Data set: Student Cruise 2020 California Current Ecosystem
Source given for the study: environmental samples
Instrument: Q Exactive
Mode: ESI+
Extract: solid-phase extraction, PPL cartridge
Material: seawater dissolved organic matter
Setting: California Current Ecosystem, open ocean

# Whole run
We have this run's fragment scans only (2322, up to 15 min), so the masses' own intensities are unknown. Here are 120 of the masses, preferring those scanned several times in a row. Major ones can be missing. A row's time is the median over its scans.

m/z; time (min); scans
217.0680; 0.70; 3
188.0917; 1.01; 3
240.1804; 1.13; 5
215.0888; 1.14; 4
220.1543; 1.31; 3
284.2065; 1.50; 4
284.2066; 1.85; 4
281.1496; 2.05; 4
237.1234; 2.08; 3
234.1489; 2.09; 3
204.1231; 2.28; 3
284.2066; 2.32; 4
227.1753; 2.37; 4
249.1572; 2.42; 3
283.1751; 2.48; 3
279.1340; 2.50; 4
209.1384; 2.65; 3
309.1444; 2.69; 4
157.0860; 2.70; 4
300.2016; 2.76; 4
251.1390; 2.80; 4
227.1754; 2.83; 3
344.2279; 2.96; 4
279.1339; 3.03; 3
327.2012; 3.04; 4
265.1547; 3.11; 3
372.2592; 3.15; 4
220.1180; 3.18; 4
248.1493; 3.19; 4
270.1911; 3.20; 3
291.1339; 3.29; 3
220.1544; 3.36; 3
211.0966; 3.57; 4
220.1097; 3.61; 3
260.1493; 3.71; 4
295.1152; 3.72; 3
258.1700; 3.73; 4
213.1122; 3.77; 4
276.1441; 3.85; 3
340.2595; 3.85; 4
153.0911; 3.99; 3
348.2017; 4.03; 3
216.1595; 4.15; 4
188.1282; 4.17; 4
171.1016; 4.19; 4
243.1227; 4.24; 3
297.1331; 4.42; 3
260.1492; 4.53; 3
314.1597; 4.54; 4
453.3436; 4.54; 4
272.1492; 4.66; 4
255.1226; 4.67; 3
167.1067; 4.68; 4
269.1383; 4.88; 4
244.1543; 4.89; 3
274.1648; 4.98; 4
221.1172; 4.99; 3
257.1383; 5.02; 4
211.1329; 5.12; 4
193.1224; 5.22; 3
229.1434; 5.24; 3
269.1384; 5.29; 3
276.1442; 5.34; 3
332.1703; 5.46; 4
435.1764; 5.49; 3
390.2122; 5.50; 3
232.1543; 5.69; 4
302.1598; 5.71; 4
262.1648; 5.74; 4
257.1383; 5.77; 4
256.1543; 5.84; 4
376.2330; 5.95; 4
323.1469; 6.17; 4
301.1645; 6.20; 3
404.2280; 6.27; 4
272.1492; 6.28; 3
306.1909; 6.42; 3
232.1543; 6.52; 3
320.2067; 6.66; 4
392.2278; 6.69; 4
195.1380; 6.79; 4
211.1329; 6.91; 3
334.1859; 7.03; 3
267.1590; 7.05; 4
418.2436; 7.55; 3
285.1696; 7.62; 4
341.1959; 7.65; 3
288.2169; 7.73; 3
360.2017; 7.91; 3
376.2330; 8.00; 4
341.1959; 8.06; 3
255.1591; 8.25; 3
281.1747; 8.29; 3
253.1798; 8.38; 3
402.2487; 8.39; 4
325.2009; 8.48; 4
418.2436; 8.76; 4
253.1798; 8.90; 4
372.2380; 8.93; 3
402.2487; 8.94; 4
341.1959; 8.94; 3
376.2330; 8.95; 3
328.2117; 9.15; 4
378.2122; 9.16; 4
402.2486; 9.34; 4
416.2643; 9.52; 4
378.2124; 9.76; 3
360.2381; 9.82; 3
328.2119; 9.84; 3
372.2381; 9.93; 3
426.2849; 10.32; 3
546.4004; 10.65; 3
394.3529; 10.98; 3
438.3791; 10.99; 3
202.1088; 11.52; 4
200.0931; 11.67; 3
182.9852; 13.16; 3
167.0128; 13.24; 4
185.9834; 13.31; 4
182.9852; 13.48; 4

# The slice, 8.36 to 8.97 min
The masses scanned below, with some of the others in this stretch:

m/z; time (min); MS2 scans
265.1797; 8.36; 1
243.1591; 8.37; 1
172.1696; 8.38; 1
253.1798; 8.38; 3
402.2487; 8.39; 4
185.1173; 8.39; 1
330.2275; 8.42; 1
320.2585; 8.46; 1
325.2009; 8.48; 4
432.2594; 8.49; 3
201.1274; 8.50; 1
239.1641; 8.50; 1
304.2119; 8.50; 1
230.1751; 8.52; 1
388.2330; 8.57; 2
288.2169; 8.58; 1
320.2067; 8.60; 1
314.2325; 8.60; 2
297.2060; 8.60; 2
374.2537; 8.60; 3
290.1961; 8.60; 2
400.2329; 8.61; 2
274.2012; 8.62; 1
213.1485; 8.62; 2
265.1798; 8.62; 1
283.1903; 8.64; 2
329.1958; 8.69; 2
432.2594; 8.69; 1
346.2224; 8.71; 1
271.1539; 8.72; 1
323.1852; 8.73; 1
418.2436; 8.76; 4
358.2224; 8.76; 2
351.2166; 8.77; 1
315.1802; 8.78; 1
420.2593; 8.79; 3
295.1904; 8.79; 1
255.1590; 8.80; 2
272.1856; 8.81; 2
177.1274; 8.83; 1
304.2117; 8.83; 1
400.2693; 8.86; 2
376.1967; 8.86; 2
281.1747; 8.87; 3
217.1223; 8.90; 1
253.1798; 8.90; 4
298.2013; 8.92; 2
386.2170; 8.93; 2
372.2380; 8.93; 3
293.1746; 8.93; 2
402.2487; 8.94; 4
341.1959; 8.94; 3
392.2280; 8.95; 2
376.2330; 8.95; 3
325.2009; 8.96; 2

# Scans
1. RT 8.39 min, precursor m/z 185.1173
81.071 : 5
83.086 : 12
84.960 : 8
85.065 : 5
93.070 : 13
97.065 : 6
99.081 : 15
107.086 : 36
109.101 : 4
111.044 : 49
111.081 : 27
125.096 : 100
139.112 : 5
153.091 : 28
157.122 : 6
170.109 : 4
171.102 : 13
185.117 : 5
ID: The ion is C10H17O3+. (p = 1.00).
Annotated peaks: 185.117 = precursor | 171.102 = C9H15O3+ (CH2 lost) | 157.122 = C9H17O2+ (CO lost) | 153.091 = C9H13O2+ (CH4O lost) | 139.112 = C9H15O+ (CH2O2 lost) | 125.096 = C8H13O+ (C2H4O2 lost) | 111.081 = C7H11O+ (C3H6O2 lost) | 111.044 = C6H7O2+ (C4H10O lost) | 107.086 = C8H11+ (C2H6O3 lost) | 99.081 = C6H11O+ (C4H6O2 lost) | 97.065 = C6H9O+ (C4H8O2 lost) | 93.070 = C7H9+ (C3H8O3 lost) | 85.065 = C5H9O+ | 83.086 = C6H11+ | 81.071 = C6H9+

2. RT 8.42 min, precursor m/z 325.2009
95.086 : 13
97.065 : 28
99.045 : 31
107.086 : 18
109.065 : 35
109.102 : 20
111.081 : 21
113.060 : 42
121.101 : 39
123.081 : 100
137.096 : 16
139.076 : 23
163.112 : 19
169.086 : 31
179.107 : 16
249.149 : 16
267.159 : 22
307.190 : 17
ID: The ion is C18H29O5+. (p = 0.99).
Annotated peaks: 267.159 = C15H23O4+ (C3H6O lost) | 249.149 = C15H21O3+ (C3H8O2 lost) | 179.107 = C11H15O2+ | 169.086 = C9H13O3+ | 163.112 = C11H15O+ | 139.076 = C8H11O2+ | 113.060 = C6H9O2+ | 111.081 = C7H11O+ | 109.102 = C8H13+ | 109.065 = C7H9O+ | 107.086 = C8H11+ | 99.045 = C5H7O2+ | 97.065 = C6H9O+ | 95.086 = C7H11+

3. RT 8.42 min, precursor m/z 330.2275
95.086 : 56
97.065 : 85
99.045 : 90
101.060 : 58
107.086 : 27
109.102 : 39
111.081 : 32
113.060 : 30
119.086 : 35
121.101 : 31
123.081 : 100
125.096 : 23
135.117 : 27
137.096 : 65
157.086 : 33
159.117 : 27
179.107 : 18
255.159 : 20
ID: The ion is C17H32NO5+. (p = 0.99).
Annotated peaks: 255.159 = C14H23O4+ (C3H9NO lost) | 179.107 = C11H15O2+ | 159.117 = C12H15+ | 157.086 = C8H13O3+ | 135.117 = C10H15+ | 125.096 = C8H13O+ | 119.086 = C9H11+ | 113.060 = C6H9O2+ | 111.081 = C7H11O+ | 109.102 = C8H13+ | 107.086 = C8H11+ | 101.060 = C5H9O2+ | 99.045 = C5H7O2+ | 97.065 = C6H9O+ | 95.086 = C7H11+

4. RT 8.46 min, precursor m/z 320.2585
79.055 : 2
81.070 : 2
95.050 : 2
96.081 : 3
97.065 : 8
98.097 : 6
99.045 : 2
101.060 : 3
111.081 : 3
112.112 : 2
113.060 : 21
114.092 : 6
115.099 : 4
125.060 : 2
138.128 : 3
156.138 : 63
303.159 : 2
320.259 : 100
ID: Likely formula C20H33NO2 ([M+H]+, ion C20H34NO2+). (p = 0.96).
Annotated peaks: 320.259 = precursor | 156.138 = C9H18NO+ | 138.128 = C9H16N+ | 114.092 = C6H12NO+ | 113.060 = C6H9O2+ | 111.081 = C7H11O+ | 101.060 = C5H9O2+ | 98.097 = C6H12N+ | 97.065 = C6H9O+ | 96.081 = C6H10N+

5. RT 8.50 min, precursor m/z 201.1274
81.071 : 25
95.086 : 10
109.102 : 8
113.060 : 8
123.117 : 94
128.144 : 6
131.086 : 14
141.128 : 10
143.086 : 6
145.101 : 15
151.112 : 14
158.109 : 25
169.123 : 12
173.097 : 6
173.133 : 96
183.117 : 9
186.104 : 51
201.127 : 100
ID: The ion is C14H17O+. (p = 0.98).
Annotated peaks: 201.127 = precursor | 186.104 = C13H14O+• | 183.117 = C14H15+ (H2O lost) | 173.133 = C13H17+ (CO lost) | 173.097 = C12H13O+ (C2H4 lost) | 158.109 = C12H14+• | 151.112 = C10H15O+ (C4H2 lost) | 145.101 = C11H13+ (C3H4O lost) | 143.086 = C11H11+ (C3H6O lost) | 131.086 = C10H11+ (C4H6O lost) | 109.102 = C8H13+ (C6H4O lost) | 95.086 = C7H11+ | 81.071 = C6H9+

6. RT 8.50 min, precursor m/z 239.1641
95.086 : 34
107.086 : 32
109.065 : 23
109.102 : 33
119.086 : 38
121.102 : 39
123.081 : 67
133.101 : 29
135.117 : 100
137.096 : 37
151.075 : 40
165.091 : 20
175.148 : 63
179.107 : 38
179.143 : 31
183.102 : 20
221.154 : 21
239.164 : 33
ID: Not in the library, but it fragments like Walleminone (C=C1CC(O)C(O)C(C)C(=O)CC2C1CC2(C)C) offset by -14.0157 = -CH2. Formula C14H22O3, [M+H]+. Reads as one CH2 fewer (demethylated form or lower homolog). Treat the relationship as a lead only.
Annotated peaks: 239.164 = precursor | 221.154 = C14H21O2+ (H2O lost) | 183.102 = C10H15O3+ (C4H8 lost) | 179.143 = C12H19O+ (C2H4O2 lost) | 179.107 = C11H15O2+ (C3H8O lost) | 175.148 = C13H19+ (CH2O2 + H2O lost) | 165.091 = C10H13O2+ (C4H10O lost) | 151.075 = C9H11O2+ (C5H12O lost) | 135.117 = C10H15+ | 133.101 = C10H13+ | 119.086 = C9H11+ | 109.102 = C8H13+ | 109.065 = C7H9O+ | 107.086 = C8H11+ | 95.086 = C7H11+

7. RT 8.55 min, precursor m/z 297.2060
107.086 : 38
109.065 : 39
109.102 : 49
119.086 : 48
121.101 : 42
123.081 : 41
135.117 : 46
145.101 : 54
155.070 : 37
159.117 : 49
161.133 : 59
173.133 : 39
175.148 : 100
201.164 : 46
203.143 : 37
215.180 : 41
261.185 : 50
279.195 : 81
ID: The ion is C17H29O4+. (p = 0.97).
Annotated peaks: 261.185 = C17H25O2+ (2 H2O lost) | 215.180 = C16H23+ | 203.143 = C14H19O+ | 201.164 = C15H21+ | 175.148 = C13H19+ | 161.133 = C12H17+ | 159.117 = C12H15+ | 155.070 = C8H11O3+ | 145.101 = C11H13+ | 135.117 = C10H15+ | 119.086 = C9H11+ | 109.102 = C8H13+ | 109.065 = C7H9O+ | 107.086 = C8H11+

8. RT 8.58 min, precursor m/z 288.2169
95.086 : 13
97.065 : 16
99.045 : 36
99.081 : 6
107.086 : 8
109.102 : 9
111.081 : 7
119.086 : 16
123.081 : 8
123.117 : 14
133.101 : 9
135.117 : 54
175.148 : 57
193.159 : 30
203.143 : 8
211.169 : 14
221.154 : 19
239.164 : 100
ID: Likely formula C15H26O4 ([M+NH4]+, ion C15H30NO4+). (p = 0.99).
Annotated peaks: 239.164 = C14H23O3+ | 221.154 = C14H21O2+ | 211.169 = C13H23O2+ (C2H7NO2 lost) | 203.143 = C14H19O+ | 193.159 = C13H21O+ | 175.148 = C13H19+ | 135.117 = C10H15+ | 133.101 = C10H13+ | 123.117 = C9H15+ | 119.086 = C9H11+ | 111.081 = C7H11O+ | 109.102 = C8H13+ | 107.086 = C8H11+ | 99.081 = C6H11O+ | 99.045 = C5H7O2+ | 97.065 = C6H9O+ | 95.086 = C7H11+

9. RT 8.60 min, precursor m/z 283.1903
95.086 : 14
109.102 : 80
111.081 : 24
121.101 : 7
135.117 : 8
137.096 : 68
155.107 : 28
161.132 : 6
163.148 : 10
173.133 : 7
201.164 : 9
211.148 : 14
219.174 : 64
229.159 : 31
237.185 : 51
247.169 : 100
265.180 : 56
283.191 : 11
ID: The ion is C16H27O4+. (p = 0.99).
Annotated peaks: 283.191 = precursor | 247.169 = C16H23O2+ (2 H2O lost) | 237.185 = C15H25O2+ (CH2O2 lost) | 229.159 = C16H21O+ (3 H2O lost) | 219.174 = C15H23O+ (CH2O2 + H2O lost) | 211.148 = C16H19+ | 201.164 = C15H21+ | 173.133 = C13H17+ | 163.148 = C12H19+ | 161.132 = C12H17+ | 155.107 = C9H15O2+ | 135.117 = C10H15+ | 111.081 = C7H11O+ | 109.102 = C8H13+ | 95.086 = C7H11+

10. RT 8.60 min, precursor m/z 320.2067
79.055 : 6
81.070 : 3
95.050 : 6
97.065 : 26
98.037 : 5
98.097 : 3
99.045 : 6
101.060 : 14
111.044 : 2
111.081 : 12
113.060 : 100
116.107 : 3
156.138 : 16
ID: Likely formula C15H26O6 ([M+NH4]+, ion C15H30NO6+). (p = 0.93).
Annotated peaks: 156.138 = C9H18NO+ | 113.060 = C6H9O2+ | 111.081 = C7H11O+ | 101.060 = C5H9O2+ | 99.045 = C5H7O2+ | 97.065 = C6H9O+ | 95.050 = C6H7O+ | 79.055 = C6H7+

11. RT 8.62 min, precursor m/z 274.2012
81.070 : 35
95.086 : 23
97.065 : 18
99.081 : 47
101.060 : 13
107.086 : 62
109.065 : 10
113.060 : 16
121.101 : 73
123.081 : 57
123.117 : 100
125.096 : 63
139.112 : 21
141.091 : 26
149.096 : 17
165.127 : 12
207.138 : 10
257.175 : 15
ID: The ion is C14H28NO4+. (p = 0.99).
Annotated peaks: 207.138 = C13H19O2+ | 165.127 = C11H17O+ | 149.096 = C10H13O+ | 141.091 = C8H13O2+ | 139.112 = C9H15O+ | 125.096 = C8H13O+ | 123.117 = C9H15+ | 113.060 = C6H9O2+ | 109.065 = C7H9O+ | 107.086 = C8H11+ | 101.060 = C5H9O2+ | 99.081 = C6H11O+ | 97.065 = C6H9O+ | 95.086 = C7H11+ | 81.070 = C6H9+

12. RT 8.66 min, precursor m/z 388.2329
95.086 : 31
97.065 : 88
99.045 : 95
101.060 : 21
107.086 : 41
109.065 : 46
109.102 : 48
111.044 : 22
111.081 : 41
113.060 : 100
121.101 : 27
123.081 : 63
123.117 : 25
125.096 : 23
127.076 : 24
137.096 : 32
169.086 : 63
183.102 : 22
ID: Best ion formula, uncertain: C19H34NO7+. (p = 0.80).
Annotated peaks: 183.102 = C10H15O3+ | 169.086 = C9H13O3+ | 127.076 = C7H11O2+ | 125.096 = C8H13O+ | 123.117 = C9H15+ | 113.060 = C6H9O2+ | 111.081 = C7H11O+ | 111.044 = C6H7O2+ | 109.102 = C8H13+ | 109.065 = C7H9O+ | 107.086 = C8H11+ | 101.060 = C5H9O2+ | 99.045 = C5H7O2+ | 97.065 = C6H9O+ | 95.086 = C7H11+

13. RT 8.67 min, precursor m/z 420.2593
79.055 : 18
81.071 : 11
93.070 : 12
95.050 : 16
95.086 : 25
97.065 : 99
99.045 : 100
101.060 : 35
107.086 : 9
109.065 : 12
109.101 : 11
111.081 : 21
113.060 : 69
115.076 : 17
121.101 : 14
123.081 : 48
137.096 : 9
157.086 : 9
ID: Likely formula C20H34O8 ([M+NH4]+, ion C20H38NO8+). (p = 0.92).
Annotated peaks: 157.086 = C8H13O3+ | 115.076 = C6H11O2+ | 113.060 = C6H9O2+ | 111.081 = C7H11O+ | 109.101 = C8H13+ | 109.065 = C7H9O+ | 107.086 = C8H11+ | 101.060 = C5H9O2+ | 99.045 = C5H7O2+ | 97.065 = C6H9O+ | 95.086 = C7H11+ | 95.050 = C6H7O+ | 93.070 = C7H9+ | 81.071 = C6H9+ | 79.055 = C6H7+

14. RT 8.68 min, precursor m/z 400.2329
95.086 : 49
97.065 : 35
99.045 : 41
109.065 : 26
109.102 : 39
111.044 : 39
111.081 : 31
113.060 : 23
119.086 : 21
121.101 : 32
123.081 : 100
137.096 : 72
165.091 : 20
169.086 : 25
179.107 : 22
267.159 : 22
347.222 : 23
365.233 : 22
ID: Likely formula C20H30O7 ([M+NH4]+, ion C20H34NO7+). (p = 0.84).
Annotated peaks: 267.159 = C15H23O4+ | 179.107 = C11H15O2+ | 169.086 = C9H13O3+ | 165.091 = C10H13O2+ | 119.086 = C9H11+ | 113.060 = C6H9O2+ | 111.081 = C7H11O+ | 111.044 = C6H7O2+ | 109.102 = C8H13+ | 109.065 = C7H9O+ | 99.045 = C5H7O2+ | 97.065 = C6H9O+ | 95.086 = C7H11+

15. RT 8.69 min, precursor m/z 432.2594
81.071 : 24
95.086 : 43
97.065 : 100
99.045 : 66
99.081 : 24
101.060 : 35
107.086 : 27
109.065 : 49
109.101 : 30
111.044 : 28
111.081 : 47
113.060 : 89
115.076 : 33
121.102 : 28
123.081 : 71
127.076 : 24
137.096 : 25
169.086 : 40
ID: Likely formula C21H34O8 ([M+NH4]+, ion C21H38NO8+). (p = 0.78).
Annotated peaks: 169.086 = C9H13O3+ | 127.076 = C7H11O2+ | 115.076 = C6H11O2+ | 113.060 = C6H9O2+ | 111.081 = C7H11O+ | 111.044 = C6H7O2+ | 109.101 = C8H13+ | 109.065 = C7H9O+ | 107.086 = C8H11+ | 101.060 = C5H9O2+ | 99.081 = C6H11O+ | 99.045 = C5H7O2+ | 97.065 = C6H9O+ | 95.086 = C7H11+ | 81.071 = C6H9+

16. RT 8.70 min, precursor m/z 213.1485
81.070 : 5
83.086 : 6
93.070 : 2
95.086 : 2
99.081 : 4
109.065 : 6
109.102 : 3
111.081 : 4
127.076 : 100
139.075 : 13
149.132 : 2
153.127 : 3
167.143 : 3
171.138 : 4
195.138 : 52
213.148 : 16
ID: The ion is C12H21O3+. (p = 1.00).
Annotated peaks: 213.148 = precursor | 195.138 = C12H19O2+ (H2O lost) | 139.075 = C8H11O2+ (C4H10O lost) | 127.076 = C7H11O2+ (C5H10O lost) | 111.081 = C7H11O+ | 109.065 = C7H9O+ | 83.086 = C6H11+ | 81.070 = C6H9+

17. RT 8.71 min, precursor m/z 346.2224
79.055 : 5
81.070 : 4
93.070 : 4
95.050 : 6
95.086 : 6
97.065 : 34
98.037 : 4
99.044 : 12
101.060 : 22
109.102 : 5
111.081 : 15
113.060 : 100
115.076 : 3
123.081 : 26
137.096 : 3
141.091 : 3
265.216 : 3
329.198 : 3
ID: The ion is C17H32NO6+. (p = 0.97).
Annotated peaks: 113.060 = C6H9O2+ | 111.081 = C7H11O+ | 109.102 = C8H13+ | 101.060 = C5H9O2+ | 99.044 = C5H7O2+ | 97.065 = C6H9O+ | 95.086 = C7H11+ | 95.050 = C6H7O+ | 93.070 = C7H9+ | 79.055 = C6H7+

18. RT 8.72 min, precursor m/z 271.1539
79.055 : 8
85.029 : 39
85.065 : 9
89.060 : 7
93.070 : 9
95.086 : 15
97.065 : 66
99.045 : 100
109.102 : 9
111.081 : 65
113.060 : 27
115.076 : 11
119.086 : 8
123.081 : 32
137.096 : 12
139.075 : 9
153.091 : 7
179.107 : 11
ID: Likely formula C14H22O5 ([M+H]+, ion C14H23O5+). (p = 0.75).
Annotated peaks: 179.107 = C11H15O2+ (C3H8O3 lost) | 153.091 = C9H13O2+ | 139.075 = C8H11O2+ | 119.086 = C9H11+ | 115.076 = C6H11O2+ | 113.060 = C6H9O2+ | 111.081 = C7H11O+ | 109.102 = C8H13+ | 99.045 = C5H7O2+ | 97.065 = C6H9O+ | 95.086 = C7H11+ | 93.070 = C7H9+ | 89.060 = C4H9O2+ | 85.065 = C5H9O+ | 85.029 = C4H5O2+ | 79.055 = C6H7+

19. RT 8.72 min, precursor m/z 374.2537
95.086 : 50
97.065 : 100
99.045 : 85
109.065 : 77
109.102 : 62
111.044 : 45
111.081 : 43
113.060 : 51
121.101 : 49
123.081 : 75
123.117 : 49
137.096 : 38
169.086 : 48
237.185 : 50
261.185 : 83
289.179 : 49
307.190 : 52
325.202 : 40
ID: Likely formula C19H32O6 ([M+NH4]+, ion C19H36NO6+). (p = 0.96).
Annotated peaks: 325.202 = C18H29O5+ | 261.185 = C17H25O2+ | 237.185 = C15H25O2+ | 169.086 = C9H13O3+ | 123.117 = C9H15+ | 113.060 = C6H9O2+ | 111.081 = C7H11O+ | 111.044 = C6H7O2+ | 109.102 = C8H13+ | 109.065 = C7H9O+ | 99.045 = C5H7O2+ | 97.065 = C6H9O+ | 95.086 = C7H11+

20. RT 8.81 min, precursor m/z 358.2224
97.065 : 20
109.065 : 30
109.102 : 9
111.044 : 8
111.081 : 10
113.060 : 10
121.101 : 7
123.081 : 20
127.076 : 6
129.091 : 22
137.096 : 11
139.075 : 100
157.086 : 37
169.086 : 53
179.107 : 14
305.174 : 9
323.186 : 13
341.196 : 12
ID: Likely formula C18H28O6 ([M+NH4]+, ion C18H32NO6+). (p = 0.98).
Annotated peaks: 341.196 = C18H29O6+ (NH3 lost) | 323.186 = C18H27O5+ (H2O + NH3 lost) | 179.107 = C11H15O2+ | 169.086 = C9H13O3+ | 157.086 = C8H13O3+ | 139.075 = C8H11O2+ | 129.091 = C7H13O2+ | 127.076 = C7H11O2+ | 113.060 = C6H9O2+ | 111.081 = C7H11O+ | 111.044 = C6H7O2+ | 109.102 = C8H13+ | 109.065 = C7H9O+ | 97.065 = C6H9O+

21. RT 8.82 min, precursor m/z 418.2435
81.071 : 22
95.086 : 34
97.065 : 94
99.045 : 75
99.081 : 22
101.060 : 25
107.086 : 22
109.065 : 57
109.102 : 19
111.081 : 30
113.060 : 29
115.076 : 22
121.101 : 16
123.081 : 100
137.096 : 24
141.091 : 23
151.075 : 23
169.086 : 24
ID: Best ion formula, uncertain: C20H36NO8+. (p = 0.80).
Annotated peaks: 169.086 = C9H13O3+ | 151.075 = C9H11O2+ | 141.091 = C8H13O2+ | 115.076 = C6H11O2+ | 113.060 = C6H9O2+ | 111.081 = C7H11O+ | 109.102 = C8H13+ | 109.065 = C7H9O+ | 107.086 = C8H11+ | 101.060 = C5H9O2+ | 99.081 = C6H11O+ | 99.045 = C5H7O2+ | 97.065 = C6H9O+ | 95.086 = C7H11+ | 81.071 = C6H9+

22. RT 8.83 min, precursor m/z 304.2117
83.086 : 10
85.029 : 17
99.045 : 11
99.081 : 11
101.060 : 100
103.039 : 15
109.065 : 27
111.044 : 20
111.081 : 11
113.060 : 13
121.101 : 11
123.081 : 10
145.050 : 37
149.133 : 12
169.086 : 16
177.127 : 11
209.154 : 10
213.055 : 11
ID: Likely formula C15H26O5 ([M+NH4]+, ion C15H30NO5+). (p = 0.95).
Annotated peaks: 209.154 = C13H21O2+ | 177.127 = C12H17O+ | 149.133 = C11H17+ | 145.050 = C6H9O4+ | 113.060 = C6H9O2+ | 111.081 = C7H11O+ | 111.044 = C6H7O2+ | 109.065 = C7H9O+ | 103.039 = C4H7O3+ | 101.060 = C5H9O2+ | 99.081 = C6H11O+ | 99.045 = C5H7O2+ | 85.029 = C4H5O2+ | 83.086 = C6H11+

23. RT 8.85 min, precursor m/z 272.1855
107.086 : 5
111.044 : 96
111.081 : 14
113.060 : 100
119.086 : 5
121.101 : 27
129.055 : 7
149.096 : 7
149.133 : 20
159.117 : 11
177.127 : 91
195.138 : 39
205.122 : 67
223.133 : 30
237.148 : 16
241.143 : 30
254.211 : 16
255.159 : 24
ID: Likely formula C14H22O4 ([M+NH4]+, ion C14H26NO4+). (p = 0.99).
Annotated peaks: 241.143 = C13H21O4+ (CH5N lost) | 237.148 = C14H21O3+ (H2O + NH3 lost) | 223.133 = C13H19O3+ | 205.122 = C13H17O2+ | 195.138 = C12H19O2+ (C2H7NO2 lost) | 177.127 = C12H17O+ | 159.117 = C12H15+ | 149.133 = C11H17+ | 149.096 = C10H13O+ | 129.055 = C6H9O3+ | 119.086 = C9H11+ | 113.060 = C6H9O2+ | 111.081 = C7H11O+ | 111.044 = C6H7O2+ | 107.086 = C8H11+

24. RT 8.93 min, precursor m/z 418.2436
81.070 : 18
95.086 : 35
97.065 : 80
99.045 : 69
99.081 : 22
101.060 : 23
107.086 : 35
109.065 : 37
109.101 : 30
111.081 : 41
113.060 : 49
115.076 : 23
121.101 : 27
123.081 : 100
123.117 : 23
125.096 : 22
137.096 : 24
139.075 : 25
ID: Best ion formula, uncertain: C20H36NO8+. (p = 0.80).
Annotated peaks: 139.075 = C8H11O2+ | 125.096 = C8H13O+ | 123.117 = C9H15+ | 115.076 = C6H11O2+ | 113.060 = C6H9O2+ | 111.081 = C7H11O+ | 109.101 = C8H13+ | 109.065 = C7H9O+ | 107.086 = C8H11+ | 101.060 = C5H9O2+ | 99.081 = C6H11O+ | 99.045 = C5H7O2+ | 97.065 = C6H9O+ | 95.086 = C7H11+ | 81.070 = C6H9+

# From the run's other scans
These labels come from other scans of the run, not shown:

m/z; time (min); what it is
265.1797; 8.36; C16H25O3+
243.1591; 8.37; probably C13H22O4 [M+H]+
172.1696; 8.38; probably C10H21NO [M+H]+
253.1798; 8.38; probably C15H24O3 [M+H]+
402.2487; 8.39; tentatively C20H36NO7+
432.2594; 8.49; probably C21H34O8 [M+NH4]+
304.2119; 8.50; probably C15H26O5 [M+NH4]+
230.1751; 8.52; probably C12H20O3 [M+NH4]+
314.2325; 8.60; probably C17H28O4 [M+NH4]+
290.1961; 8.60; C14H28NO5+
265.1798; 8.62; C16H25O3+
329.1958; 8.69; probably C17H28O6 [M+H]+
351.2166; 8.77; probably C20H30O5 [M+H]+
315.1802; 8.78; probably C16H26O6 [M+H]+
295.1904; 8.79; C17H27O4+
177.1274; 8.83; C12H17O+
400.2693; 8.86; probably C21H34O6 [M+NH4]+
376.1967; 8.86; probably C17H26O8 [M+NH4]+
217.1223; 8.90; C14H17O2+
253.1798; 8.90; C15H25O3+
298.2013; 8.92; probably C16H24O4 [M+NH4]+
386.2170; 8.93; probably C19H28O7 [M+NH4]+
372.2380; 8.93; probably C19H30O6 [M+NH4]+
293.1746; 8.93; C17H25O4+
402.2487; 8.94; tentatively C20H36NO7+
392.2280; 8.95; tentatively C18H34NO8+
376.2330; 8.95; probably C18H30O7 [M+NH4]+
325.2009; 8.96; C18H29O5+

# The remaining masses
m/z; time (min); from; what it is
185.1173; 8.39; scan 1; C10H17O3+
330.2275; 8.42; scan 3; C17H32NO5+
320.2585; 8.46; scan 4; probably C20H33NO2 [M+H]+
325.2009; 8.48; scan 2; C18H29O5+
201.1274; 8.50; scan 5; C14H17O+
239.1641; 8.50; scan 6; probably C14H22O3 [M+H]+
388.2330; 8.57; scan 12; tentatively C19H34NO7+
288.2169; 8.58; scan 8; probably C15H26O4 [M+NH4]+
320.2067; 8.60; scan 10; probably C15H26O6 [M+NH4]+
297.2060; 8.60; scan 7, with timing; probably [M+H]+ of the molecule that gives 314.2325 (C17H28O4)
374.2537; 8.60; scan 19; probably C19H32O6 [M+NH4]+
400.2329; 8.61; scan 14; probably C20H30O7 [M+NH4]+
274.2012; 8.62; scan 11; C14H28NO4+
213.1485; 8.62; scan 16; C12H21O3+
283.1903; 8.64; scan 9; C16H27O4+
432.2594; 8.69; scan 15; probably C21H34O8 [M+NH4]+
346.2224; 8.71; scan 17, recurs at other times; C17H32NO6+ (perhaps background, or a peak's tail)
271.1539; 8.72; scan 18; probably C14H22O5 [M+H]+
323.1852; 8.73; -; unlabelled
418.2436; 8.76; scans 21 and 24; tentatively C20H36NO8+
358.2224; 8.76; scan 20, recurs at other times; probably C18H28O6 [M+NH4]+ (perhaps background, or a peak's tail)
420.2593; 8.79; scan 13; probably C20H34O8 [M+NH4]+
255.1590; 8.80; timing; probably [M+H]+ of the molecule that gives 272.1856 (C14H22O4)
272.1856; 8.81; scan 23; probably C14H22O4 [M+NH4]+
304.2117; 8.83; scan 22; probably C15H26O5 [M+NH4]+
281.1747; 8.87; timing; probably [M+H]+ of the molecule that gives 298.2013 (C16H24O4)
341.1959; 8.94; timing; probably [M+H-H2O]+ of the molecule that gives 376.2330 (C18H30O7)

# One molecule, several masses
- At 8.60 min, 2 masses probably come from one molecule, C17H28O4: 314.2325 [M+NH4]+ and 297.2060 [M+H]+.
- At 8.81 min, 2 masses probably come from one molecule, C14H22O4: 272.1856 [M+NH4]+ and 255.1590 [M+H]+.
- At 8.92 min, 2 masses probably come from one molecule, C16H24O4: 298.2013 [M+NH4]+ and 281.1747 [M+H]+.
- At 8.95 min, 2 masses probably come from one molecule, C18H30O7: 376.2330 [M+NH4]+ and 341.1959 [M+H-H2O]+.